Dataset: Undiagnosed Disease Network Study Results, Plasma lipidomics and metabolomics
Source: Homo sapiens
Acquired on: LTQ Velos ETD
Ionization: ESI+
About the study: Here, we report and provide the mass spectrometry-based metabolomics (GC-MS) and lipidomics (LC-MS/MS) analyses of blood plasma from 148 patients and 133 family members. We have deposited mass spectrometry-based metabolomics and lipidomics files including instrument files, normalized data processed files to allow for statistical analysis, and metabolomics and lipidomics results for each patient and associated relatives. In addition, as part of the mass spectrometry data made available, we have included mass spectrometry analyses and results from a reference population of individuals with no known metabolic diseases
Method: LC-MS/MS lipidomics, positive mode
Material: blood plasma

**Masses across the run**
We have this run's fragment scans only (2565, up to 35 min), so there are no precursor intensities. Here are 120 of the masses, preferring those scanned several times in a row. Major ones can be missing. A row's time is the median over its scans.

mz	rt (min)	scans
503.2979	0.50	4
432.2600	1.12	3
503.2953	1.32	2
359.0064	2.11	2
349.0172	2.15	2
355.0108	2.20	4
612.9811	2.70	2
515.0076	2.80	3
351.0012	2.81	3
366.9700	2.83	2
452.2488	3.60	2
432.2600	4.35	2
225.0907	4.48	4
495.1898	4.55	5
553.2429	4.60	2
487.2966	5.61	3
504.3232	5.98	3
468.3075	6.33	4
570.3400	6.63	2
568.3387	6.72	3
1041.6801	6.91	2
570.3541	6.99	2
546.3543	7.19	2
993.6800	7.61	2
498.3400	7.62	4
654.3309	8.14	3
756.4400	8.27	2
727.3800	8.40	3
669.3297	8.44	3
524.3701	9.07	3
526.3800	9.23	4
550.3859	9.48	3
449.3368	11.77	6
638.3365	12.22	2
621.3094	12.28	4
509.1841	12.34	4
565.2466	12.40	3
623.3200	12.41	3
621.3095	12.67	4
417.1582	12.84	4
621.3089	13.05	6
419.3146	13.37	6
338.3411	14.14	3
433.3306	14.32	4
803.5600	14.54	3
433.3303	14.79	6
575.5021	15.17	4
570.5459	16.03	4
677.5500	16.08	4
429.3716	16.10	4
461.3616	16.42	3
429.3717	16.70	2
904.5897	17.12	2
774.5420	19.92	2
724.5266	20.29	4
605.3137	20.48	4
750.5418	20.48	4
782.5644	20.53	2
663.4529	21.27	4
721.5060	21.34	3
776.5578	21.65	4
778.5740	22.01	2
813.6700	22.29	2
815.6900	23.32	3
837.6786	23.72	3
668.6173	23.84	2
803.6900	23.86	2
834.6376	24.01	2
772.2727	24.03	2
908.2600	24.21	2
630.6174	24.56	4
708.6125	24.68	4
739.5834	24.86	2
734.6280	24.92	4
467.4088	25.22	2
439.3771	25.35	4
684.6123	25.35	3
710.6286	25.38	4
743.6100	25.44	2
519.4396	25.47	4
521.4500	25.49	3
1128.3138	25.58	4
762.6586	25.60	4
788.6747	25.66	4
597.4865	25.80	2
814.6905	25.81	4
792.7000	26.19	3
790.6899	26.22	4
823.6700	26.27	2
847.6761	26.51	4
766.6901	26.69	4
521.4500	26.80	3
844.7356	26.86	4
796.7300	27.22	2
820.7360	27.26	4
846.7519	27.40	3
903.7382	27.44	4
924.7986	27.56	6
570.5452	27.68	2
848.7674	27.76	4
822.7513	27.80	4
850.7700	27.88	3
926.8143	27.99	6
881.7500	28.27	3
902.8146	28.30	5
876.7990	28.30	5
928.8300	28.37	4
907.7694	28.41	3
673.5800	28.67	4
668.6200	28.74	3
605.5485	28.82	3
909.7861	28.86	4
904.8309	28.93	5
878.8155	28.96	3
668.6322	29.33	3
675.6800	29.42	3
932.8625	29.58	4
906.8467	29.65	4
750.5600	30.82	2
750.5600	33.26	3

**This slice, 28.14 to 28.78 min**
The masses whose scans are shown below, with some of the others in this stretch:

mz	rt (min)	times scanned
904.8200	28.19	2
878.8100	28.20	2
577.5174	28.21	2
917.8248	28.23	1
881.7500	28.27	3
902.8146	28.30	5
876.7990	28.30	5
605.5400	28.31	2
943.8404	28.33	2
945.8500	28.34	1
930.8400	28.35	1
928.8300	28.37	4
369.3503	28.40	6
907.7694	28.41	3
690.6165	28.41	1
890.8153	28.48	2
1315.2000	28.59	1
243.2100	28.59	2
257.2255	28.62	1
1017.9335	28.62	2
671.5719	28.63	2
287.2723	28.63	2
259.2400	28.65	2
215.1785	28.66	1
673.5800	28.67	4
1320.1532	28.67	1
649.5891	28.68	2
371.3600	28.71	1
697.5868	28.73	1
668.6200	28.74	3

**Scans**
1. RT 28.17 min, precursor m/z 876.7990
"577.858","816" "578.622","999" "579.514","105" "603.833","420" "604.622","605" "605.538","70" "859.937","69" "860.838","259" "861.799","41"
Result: Best ion formula, uncertain: C55H106NO6+.

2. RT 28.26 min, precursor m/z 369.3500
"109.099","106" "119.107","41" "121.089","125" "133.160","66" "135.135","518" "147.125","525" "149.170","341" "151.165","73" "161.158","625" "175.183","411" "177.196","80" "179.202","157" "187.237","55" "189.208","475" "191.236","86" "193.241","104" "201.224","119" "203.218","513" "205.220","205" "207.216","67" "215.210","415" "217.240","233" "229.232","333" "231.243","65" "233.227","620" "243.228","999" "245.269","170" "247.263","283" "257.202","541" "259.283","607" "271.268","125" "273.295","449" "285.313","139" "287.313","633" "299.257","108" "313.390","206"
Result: Best ion formula, uncertain: C27H45+. This scan alone may not settle the call. Much of the strong signal is not assigned to this ion.

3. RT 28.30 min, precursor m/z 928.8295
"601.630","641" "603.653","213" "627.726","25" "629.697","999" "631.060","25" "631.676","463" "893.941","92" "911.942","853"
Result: Likely formula C59H106O6 ([M+NH4]+, ion C59H110NO6+).
Assigned peaks:
601.630 C42H81O+
629.697 C45H89+
631.676 C44H87O+

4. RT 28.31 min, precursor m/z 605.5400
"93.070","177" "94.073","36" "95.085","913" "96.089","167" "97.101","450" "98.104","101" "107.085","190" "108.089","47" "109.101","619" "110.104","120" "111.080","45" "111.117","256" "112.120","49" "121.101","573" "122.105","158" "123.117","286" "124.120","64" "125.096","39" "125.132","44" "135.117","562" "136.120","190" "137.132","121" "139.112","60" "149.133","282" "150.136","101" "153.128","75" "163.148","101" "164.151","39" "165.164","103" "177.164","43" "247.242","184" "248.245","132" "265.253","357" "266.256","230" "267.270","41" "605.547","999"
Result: Fragments with one fitting formula: 165.164 C12H21+, 163.148 C12H19+, 153.128 C10H17O+, 149.133 C11H17+, 139.112 C9H15O+, 137.132 C10H17+, 135.117 C10H15+, 123.117 C9H15+, 121.101 C9H13+, 111.117 C8H15+, 109.101 C8H13+, 107.085 C8H11+, 97.101 C7H13+, 95.085 C7H11+, 93.070 C7H9+. Ranked ion formulas (unconfirmed): C41H69N2O+ 0.10. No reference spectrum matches.

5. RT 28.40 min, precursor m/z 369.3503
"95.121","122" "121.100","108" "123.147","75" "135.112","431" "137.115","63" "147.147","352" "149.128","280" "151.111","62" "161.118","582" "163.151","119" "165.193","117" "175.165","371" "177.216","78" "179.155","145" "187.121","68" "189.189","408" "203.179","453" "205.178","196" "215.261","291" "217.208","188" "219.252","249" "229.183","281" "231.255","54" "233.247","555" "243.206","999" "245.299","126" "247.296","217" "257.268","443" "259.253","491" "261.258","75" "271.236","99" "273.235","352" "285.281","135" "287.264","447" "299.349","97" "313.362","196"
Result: Ion formula C27H45+; adduct and structure open. This scan alone may not settle the call. Much of the strong signal is not assigned to this ion.

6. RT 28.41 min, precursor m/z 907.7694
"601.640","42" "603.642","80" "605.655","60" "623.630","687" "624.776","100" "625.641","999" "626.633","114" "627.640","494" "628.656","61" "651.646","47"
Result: Ion formula C57H104NaO6+; adduct and structure open. Likely class: Glycerolipids. This scan alone may not settle the call.
Assigned peaks:
603.642 C42H83O+
623.630 C41H83O3+
651.646 C46H83O+

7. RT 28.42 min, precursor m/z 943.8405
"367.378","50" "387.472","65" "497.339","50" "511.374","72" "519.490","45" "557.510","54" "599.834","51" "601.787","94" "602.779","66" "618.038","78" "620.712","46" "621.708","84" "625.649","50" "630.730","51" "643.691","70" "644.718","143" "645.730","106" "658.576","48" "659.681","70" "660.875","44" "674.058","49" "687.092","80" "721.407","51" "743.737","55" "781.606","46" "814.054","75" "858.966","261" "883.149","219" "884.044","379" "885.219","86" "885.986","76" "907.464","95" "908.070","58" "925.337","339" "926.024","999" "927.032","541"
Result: Ion formula C59H111N2O6+; adduct and structure open. This ion alone may not settle the call.

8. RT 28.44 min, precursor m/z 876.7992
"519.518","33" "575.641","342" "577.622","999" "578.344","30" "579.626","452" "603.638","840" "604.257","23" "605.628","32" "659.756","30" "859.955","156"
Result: Ion formula C55H106NO6+; adduct and structure open. This scan alone may not settle the call.

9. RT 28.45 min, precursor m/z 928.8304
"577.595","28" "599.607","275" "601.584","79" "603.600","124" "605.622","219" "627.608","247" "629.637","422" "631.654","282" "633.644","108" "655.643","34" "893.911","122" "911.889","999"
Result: Best ion formula, uncertain: C59H110NO6+. This scan alone may not settle the call.

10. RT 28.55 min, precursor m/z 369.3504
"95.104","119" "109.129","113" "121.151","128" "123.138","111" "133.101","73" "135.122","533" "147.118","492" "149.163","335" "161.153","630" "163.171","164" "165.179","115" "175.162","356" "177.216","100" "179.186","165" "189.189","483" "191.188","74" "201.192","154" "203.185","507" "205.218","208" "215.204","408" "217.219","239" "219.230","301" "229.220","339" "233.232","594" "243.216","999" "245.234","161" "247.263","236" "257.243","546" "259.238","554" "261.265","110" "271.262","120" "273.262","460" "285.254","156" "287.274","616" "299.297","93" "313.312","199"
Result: Best ion formula, uncertain: C27H45+. This scan alone may not settle the call. Much of the strong signal is not assigned to this ion.

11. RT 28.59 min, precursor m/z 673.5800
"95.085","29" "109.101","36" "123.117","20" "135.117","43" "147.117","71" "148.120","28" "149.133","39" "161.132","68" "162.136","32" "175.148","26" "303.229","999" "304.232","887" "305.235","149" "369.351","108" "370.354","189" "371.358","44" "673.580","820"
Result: Best ion formula, uncertain: C45H76NaO2+. The selected precursor is its M+2 isotope peak.

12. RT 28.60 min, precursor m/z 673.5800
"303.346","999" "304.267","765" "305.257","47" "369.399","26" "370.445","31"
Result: Best ion formula, uncertain: C45H76NaO2+. The selected precursor is its M+2 isotope peak.

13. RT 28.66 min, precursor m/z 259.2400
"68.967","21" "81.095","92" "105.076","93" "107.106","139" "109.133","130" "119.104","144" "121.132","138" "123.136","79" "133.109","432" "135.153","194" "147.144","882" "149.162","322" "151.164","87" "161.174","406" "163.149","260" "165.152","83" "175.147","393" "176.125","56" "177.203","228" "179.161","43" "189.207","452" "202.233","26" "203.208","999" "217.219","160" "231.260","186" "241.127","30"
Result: Ion formula C19H31+; adduct and structure open. This scan alone may not settle the call. Much of the strong signal is not assigned to this ion.

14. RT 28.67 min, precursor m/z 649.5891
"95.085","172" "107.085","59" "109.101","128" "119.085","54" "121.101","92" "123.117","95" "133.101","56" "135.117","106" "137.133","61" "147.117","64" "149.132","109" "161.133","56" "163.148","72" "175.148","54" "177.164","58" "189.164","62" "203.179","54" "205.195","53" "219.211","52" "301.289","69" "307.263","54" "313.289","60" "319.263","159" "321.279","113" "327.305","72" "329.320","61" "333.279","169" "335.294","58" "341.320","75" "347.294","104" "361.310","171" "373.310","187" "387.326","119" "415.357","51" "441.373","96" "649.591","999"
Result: A weak lead: CE 18:2, C45H76O2, [M+H]+.
Assigned peaks:
95.085 C7H11+
107.085 C8H11+
109.101 C8H13+
119.085 C9H11+
121.101 C9H13+
123.117 C9H15+
133.101 C10H13+
135.117 C10H15+
137.133 C10H17+
147.117 C11H15+
149.132 C11H17+
161.133 C12H17+
163.148 C12H19+
175.148 C13H19+
177.164 C13H21+
189.164 C14H21+
203.179 C15H23+
205.195 C15H25+
219.211 C16H27+
301.289 C22H37+
307.263 C20H35O2+
313.289 C23H37+
319.263 C21H35O2+
321.279 C21H37O2+
327.305 C24H39+
329.320 C24H41+
333.279 C22H37O2+
335.294 C22H39O2+
341.320 C25H41+
347.294 C23H39O2+
361.310 C24H41O2+
373.310 C25H41O2+
387.326 C26H43O2+
415.357 C28H47O2+
441.373 C30H49O2+
649.591 C45H77O2+ (precursor)

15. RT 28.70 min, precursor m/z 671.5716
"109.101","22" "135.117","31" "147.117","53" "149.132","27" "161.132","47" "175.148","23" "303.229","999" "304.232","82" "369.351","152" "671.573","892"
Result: Appears at about the same time as scan 14, and the two masses fit one molecule, C45H76O2, as [M+H]+ there and [M+Na]+ here. Level 3: C45H76O2 | [M+Na]+ | CE 18:2 or isomer. The chain is known only by its carbons and double bonds.
Assigned peaks:
161.132 C12H17+
303.229 C18H32NaO2+
369.351 C27H45+
671.573 C45H76NaO2+ (precursor)

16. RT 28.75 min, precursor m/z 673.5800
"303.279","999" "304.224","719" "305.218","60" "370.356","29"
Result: Best ion formula, uncertain: C45H76NaO2+. The selected precursor is its M+2 isotope peak.

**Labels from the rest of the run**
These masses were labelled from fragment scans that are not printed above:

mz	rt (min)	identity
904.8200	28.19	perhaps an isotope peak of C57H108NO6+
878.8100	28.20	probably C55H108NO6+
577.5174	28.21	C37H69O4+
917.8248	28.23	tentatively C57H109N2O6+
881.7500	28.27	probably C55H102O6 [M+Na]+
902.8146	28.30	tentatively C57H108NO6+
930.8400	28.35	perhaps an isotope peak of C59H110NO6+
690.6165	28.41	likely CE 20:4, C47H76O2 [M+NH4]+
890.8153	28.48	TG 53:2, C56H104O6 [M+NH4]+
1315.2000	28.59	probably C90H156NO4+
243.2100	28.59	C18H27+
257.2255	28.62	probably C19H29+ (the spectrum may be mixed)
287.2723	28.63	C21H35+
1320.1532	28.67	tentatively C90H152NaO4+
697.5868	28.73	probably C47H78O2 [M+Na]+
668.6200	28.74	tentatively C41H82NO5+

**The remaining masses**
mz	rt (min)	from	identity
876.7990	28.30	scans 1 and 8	tentatively C55H106NO6+
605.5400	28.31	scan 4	no label
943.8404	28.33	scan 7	probably C59H111N2O6+
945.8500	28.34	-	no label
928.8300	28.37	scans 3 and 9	probably C59H106O6 [M+NH4]+
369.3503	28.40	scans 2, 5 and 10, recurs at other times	tentatively C27H45+ (the spectrum may be mixed) (perhaps background, or a peak's tail)
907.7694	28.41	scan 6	probably C57H104NaO6+
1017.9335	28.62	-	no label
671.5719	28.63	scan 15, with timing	probably [M+Na]+ of the molecule that gives 649.5891 (tentatively CE 18:2)
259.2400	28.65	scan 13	probably C19H31+ (the spectrum may be mixed)
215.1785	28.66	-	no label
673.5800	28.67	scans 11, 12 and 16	perhaps an isotope peak of C45H76NaO2+
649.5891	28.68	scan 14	tentatively CE 18:2, C45H76O2 [M+H]+
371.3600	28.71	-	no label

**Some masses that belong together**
- At 28.68 min, 2 masses probably come from one molecule, tentatively CE 18:2 (C45H76O2): 649.5891 [M+H]+ and 671.5719 [M+Na]+.